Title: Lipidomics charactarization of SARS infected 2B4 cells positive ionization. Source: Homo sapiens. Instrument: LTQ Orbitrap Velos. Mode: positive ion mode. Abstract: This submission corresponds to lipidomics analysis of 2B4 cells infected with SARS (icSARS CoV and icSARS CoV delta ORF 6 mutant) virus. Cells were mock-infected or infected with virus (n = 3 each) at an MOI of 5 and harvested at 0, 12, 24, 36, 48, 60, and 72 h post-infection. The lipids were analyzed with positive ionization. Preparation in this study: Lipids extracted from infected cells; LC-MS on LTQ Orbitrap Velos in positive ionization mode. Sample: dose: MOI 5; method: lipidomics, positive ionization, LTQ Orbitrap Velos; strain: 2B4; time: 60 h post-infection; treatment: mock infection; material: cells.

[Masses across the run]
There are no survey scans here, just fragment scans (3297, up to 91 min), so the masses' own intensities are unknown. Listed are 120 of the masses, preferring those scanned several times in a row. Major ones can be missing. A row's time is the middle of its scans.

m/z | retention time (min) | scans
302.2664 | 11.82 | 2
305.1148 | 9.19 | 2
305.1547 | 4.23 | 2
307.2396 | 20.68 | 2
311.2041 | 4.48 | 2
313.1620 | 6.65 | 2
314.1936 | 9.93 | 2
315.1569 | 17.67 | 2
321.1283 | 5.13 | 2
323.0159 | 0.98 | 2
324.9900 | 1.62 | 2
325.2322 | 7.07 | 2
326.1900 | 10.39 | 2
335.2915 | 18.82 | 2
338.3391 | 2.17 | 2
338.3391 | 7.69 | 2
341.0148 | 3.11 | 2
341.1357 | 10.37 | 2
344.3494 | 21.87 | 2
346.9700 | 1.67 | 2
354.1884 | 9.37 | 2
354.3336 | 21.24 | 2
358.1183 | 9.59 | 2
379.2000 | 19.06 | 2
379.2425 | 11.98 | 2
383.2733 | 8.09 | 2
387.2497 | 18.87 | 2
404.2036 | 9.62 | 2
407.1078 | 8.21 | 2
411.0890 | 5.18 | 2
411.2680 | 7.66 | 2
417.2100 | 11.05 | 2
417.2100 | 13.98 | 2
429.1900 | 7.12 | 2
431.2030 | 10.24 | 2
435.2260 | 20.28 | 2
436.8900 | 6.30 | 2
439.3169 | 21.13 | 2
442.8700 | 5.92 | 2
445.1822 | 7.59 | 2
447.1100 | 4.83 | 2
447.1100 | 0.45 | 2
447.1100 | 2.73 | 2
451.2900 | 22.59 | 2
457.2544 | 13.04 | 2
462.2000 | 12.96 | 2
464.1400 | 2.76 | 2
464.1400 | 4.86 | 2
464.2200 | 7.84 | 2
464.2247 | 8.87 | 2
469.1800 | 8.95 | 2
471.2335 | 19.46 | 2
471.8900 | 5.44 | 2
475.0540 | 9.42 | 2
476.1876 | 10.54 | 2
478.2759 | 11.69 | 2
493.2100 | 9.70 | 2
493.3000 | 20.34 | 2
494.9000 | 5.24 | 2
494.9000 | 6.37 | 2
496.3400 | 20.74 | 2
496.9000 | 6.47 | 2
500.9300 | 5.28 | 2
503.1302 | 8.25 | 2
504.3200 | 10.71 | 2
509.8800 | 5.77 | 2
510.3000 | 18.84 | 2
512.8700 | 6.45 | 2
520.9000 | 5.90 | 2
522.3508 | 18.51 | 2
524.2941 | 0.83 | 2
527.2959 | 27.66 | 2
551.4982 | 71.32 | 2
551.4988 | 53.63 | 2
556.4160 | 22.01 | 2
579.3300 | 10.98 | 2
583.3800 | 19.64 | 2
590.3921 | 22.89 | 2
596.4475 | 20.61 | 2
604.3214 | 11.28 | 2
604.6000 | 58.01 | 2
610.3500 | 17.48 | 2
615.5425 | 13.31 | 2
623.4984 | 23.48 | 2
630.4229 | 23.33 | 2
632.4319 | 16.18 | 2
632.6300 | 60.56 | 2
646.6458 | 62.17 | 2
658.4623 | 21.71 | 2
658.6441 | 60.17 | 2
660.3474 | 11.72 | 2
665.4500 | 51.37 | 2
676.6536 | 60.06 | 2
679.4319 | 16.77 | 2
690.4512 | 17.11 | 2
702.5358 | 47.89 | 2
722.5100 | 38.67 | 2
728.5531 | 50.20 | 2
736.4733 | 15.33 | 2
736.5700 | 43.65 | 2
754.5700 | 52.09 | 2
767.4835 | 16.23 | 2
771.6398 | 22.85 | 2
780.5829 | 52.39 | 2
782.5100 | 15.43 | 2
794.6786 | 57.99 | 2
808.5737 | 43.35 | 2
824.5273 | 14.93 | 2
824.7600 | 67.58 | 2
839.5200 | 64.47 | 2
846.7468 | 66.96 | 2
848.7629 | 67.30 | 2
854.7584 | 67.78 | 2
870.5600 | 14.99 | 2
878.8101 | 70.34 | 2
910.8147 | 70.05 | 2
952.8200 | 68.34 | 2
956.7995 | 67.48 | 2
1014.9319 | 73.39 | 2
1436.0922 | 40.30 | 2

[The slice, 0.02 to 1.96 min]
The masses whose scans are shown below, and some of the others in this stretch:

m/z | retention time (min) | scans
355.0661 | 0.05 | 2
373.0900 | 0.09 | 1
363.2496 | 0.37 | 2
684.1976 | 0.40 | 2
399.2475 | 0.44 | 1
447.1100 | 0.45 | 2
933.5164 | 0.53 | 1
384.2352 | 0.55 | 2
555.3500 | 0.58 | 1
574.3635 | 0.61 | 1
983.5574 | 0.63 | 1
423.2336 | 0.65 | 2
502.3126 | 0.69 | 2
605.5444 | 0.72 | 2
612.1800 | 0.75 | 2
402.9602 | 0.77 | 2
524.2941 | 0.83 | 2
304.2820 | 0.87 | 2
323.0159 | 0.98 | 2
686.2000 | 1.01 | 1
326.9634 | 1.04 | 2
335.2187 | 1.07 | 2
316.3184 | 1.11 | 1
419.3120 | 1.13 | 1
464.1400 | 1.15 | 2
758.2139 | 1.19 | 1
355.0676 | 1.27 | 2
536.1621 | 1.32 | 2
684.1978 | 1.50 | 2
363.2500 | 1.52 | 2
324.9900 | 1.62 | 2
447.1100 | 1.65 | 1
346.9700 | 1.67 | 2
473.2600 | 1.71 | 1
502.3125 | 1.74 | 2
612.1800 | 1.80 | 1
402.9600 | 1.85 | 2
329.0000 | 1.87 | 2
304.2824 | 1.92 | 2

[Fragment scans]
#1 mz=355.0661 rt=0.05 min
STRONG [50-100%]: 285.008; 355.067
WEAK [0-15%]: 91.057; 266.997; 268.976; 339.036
Reads as siloxane background ion. Confidence 0.95.

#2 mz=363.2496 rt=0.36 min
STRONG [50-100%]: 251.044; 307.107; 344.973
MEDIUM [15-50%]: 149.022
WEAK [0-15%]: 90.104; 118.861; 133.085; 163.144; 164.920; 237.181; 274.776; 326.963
Ion formula probably C22H35O4+. Some main peaks are unassigned, so the spectrum may be mixed.

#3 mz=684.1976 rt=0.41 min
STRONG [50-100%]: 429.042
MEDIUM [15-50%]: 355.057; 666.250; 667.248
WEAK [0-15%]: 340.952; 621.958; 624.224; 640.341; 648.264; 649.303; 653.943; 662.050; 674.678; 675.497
Reads as siloxane background ion. A better scan would help confirm this. Confidence 0.93.

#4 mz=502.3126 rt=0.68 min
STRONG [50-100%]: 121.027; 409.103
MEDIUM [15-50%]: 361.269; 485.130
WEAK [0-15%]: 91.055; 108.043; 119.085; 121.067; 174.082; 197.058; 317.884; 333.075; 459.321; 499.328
Small ions: 119.085 C9H11+, 108.043 C6H6NO+.

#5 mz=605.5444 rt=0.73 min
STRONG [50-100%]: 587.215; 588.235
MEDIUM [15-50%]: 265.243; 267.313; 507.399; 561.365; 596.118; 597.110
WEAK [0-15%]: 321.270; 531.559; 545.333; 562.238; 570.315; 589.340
Ion formula C39H73O4+; adduct and structure open. A better scan would help confirm this. Some main peaks are unassigned, so the spectrum may be mixed.

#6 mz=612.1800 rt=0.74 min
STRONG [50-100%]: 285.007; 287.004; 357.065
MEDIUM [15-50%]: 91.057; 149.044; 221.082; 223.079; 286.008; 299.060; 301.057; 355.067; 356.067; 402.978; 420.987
Small ions: 149.044 C5H9O5+.

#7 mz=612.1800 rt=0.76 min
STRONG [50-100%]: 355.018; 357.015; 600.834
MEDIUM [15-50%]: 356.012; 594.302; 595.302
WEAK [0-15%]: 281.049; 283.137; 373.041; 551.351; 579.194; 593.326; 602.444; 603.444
Reads as siloxane background ion. A better scan would help confirm this. Confidence 0.93.

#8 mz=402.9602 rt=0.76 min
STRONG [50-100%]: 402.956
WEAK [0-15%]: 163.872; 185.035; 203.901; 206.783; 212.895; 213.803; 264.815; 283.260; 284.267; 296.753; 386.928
Reads as inorganic or metal-containing ion. A better scan would help confirm this. Confidence 0.78.

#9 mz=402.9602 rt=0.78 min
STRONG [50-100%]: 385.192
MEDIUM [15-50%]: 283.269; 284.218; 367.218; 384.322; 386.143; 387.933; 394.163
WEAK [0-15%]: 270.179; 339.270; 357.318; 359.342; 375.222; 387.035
Reads as inorganic or metal-containing ion. A better scan would help confirm this. Confidence 0.77.

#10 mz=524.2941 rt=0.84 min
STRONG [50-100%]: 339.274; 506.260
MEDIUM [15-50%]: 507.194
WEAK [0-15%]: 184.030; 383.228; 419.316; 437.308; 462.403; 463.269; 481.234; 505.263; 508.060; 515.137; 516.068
Likely the lipid LPS 18:1 (C24H46NO9P, [M+H]+). A better scan would help confirm this. Confidence 0.90.
Peaks: 506.260 C24H43O9P+•

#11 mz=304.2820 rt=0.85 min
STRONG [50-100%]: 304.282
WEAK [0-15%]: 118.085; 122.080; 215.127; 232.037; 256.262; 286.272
[M+H]+ of C17H37NO3; a weak lead is N,N-bis(2-hydroxyethyl)tridecan-1-amine oxide, CCCCCCCCCCCCC[N+]([O-])(CCO)CCO or something close to it. Confidence 0.52.
Peaks: 118.085 C5H12NO2+; 122.080 C4H12NO3+; 256.262 C16H34NO+ (loss of CH4O2); 286.272 C17H36NO2+ (loss of H2O); 304.282 C17H38NO3+ (precursor)
Chance of each structure for C17H37NO3 [M+H]+: N,N-bis(2-hydroxyethyl)tridecan-1-amine oxide, CCCCCCCCCCCCC[N+]([O-])(CCO)CCO 39%; something else 61%

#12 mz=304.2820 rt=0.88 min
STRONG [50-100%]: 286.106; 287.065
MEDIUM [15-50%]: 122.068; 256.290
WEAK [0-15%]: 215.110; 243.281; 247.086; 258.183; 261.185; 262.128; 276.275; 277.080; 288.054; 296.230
Ion formula C17H38NO3+; adduct and structure open. A better scan would help confirm this. Some main peaks are unassigned, so the spectrum may be mixed.

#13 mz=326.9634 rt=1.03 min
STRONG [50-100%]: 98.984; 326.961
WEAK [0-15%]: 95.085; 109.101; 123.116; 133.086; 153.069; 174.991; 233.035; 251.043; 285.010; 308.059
Tentative formulas, best first: C8H9O10P2+, score 0.09.

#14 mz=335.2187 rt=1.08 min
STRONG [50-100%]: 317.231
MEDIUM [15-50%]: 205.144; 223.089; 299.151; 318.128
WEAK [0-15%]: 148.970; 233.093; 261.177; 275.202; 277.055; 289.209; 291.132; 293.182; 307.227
Ion formula C20H31O4+; adduct and structure open. A better scan would help confirm this. Some main peaks are unassigned, so the spectrum may be mixed.

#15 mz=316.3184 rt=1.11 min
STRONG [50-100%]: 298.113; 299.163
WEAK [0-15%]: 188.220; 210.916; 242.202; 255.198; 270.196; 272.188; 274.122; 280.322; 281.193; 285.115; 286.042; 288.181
Ion formula probably C19H42NO2+. Some main peaks are unassigned, so the spectrum may be mixed.

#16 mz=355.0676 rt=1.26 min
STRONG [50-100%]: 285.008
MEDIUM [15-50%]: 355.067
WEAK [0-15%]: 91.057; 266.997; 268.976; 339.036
Reads as siloxane background ion. Confidence 0.95.

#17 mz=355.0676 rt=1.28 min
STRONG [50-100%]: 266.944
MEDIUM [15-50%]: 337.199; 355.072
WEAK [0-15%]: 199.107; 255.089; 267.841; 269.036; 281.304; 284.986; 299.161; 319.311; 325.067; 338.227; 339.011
Reads as siloxane background ion. A better scan would help confirm this. Confidence 0.93.

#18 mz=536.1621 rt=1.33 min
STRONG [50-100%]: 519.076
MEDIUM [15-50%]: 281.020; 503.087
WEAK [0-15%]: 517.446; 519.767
Reads as siloxane background ion. A better scan would help confirm this. Confidence 0.93.

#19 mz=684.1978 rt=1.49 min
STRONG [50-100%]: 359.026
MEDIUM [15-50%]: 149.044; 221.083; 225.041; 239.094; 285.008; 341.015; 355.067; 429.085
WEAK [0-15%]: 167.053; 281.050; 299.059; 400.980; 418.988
Reads as siloxane background ion. Confidence 0.95.

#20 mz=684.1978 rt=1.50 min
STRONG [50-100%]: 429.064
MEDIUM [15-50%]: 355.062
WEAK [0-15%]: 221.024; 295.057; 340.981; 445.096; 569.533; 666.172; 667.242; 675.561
Reads as siloxane background ion. A better scan would help confirm this. Confidence 0.93.

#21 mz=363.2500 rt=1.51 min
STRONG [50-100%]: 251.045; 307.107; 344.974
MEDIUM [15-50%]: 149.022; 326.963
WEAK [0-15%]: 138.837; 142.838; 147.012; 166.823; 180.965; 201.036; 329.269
Ion formula probably C22H35O4+. Some main peaks are unassigned, so the spectrum may be mixed.

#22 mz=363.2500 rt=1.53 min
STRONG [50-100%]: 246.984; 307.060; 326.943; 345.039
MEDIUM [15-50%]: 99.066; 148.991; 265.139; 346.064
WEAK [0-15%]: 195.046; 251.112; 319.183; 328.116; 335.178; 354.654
Ion formula probably C22H35O4+. A better scan would help confirm this. Some main peaks are unassigned, so the spectrum may be mixed.

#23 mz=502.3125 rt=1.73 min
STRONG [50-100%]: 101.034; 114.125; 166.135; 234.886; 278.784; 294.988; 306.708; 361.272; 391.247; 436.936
Ion formula probably C29H44NO6+. A better scan would help confirm this. Some main peaks are unassigned, so the spectrum may be mixed.

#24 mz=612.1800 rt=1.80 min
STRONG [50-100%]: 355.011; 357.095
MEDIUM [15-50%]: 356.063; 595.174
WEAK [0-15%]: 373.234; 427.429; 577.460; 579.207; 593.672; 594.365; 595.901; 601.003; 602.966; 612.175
Reads as siloxane background ion. A better scan would help confirm this. Confidence 0.93.

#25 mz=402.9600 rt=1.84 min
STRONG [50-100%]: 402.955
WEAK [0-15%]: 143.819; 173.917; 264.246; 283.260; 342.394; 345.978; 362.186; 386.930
Reads as inorganic or metal-containing ion. Confidence 0.80.

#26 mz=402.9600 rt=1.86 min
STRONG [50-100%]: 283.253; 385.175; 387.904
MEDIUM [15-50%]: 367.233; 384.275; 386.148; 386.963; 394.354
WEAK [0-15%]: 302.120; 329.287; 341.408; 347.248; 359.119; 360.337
Reads as inorganic or metal-containing ion. A better scan would help confirm this. Confidence 0.78.

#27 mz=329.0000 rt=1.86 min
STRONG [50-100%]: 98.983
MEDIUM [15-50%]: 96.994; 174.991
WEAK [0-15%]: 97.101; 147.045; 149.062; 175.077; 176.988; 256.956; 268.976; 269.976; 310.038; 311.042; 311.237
Ion formula probably C10H14KN2O4S2+. Confidence 0.50.
Peaks: 96.994 CH5O3S+; 97.101 C7H13+; 98.983 C2H4KO2+; 149.062 C6H13O2S+
Chance of each structure for C10H14N2O4S2 [M+K]+: sultiame, NS(=O)(=O)c1ccc(N2CCCCS2(=O)=O)cc1 42%; something else 58%

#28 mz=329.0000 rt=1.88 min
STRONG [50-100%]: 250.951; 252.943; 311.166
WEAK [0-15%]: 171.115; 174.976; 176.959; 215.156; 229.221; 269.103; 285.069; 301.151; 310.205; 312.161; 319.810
Reads as inorganic or metal-containing ion. A better scan would help confirm this. Confidence 0.78.

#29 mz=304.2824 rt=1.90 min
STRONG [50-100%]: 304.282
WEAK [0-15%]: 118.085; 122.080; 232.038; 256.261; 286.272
[M+H]+ of C17H37NO3; a weak lead is N,N-bis(2-hydroxyethyl)tridecan-1-amine oxide, CCCCCCCCCCCCC[N+]([O-])(CCO)CCO or something close to it. Confidence 0.52. Likely class: Organonitrogen compounds.
Peaks: 118.085 C5H12NO2+; 122.080 C4H12NO3+; 256.261 C16H34NO+ (loss of CH4O2); 286.272 C17H36NO2+ (loss of H2O); 304.282 C17H38NO3+ (precursor)
Chance of each structure for C17H37NO3 [M+H]+: N,N-bis(2-hydroxyethyl)tridecan-1-amine oxide, CCCCCCCCCCCCC[N+]([O-])(CCO)CCO 39%; something else 61%

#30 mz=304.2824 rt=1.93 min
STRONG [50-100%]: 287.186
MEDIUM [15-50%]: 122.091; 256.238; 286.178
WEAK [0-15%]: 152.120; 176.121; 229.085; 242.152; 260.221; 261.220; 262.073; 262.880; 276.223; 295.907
Ion formula C17H38NO3+; adduct and structure open. A better scan would help confirm this. Some main peaks are unassigned, so the spectrum may be mixed.

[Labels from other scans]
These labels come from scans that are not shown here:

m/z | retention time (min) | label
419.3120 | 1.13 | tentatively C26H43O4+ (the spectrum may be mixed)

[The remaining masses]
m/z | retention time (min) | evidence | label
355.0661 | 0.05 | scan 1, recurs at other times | probably a siloxane background ion (perhaps background, or a peak's tail)
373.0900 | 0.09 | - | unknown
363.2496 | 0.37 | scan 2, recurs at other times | tentatively C22H35O4+ (the spectrum may be mixed) (perhaps background, or a peak's tail)
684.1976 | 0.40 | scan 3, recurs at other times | probably a siloxane background ion (perhaps background, or a peak's tail)
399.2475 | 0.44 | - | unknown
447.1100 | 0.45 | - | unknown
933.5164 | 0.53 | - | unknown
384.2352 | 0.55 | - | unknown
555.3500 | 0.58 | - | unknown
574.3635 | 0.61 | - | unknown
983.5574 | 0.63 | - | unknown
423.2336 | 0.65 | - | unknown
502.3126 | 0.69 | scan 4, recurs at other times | unknown (perhaps background, or a peak's tail)
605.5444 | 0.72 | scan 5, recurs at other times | probably C39H73O4+ (the spectrum may be mixed) (perhaps background, or a peak's tail)
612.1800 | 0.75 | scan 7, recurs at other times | probably a siloxane background ion (perhaps background, or a peak's tail)
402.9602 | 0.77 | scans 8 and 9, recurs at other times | probably an inorganic or metal-containing ion (perhaps background, or a peak's tail)
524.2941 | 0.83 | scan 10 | likely LPS 18:1, C24H46NO9P [M+H]+
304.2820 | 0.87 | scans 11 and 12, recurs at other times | tentatively N,N-bis(2-hydroxyethyl)tridecan-1-amine oxide or an isomer, C17H37NO3 [M+H]+, usually a lab contaminant (perhaps background, or a peak's tail)
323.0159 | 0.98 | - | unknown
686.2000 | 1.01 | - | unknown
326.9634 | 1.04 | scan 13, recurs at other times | unknown (perhaps background, or a peak's tail)
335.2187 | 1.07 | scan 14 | probably C20H31O4+ (the spectrum may be mixed)
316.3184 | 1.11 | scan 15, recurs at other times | tentatively C19H42NO2+ (the spectrum may be mixed) (perhaps background, or a peak's tail)
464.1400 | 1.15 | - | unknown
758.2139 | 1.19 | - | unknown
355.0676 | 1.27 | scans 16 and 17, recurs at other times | probably a siloxane background ion (perhaps background, or a peak's tail)
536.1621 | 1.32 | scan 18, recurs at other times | probably a siloxane background ion (perhaps background, or a peak's tail)
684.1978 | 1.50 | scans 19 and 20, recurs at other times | probably a siloxane background ion (perhaps background, or a peak's tail)
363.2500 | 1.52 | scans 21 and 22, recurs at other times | tentatively C22H35O4+ (the spectrum may be mixed) (perhaps background, or a peak's tail)
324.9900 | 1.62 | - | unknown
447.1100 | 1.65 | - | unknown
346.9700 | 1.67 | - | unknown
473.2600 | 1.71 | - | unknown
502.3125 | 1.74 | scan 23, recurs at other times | tentatively C29H44NO6+ (the spectrum may be mixed) (perhaps background, or a peak's tail)
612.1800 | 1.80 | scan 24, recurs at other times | probably a siloxane background ion (perhaps background, or a peak's tail)
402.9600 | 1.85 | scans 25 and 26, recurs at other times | probably an inorganic or metal-containing ion (perhaps background, or a peak's tail)
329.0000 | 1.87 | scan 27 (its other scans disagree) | tentatively C10H14KN2O4S2+
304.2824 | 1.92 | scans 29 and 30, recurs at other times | tentatively N,N-bis(2-hydroxyethyl)tridecan-1-amine oxide or an isomer, C17H37NO3 [M+H]+, usually a lab contaminant (perhaps background, or a peak's tail)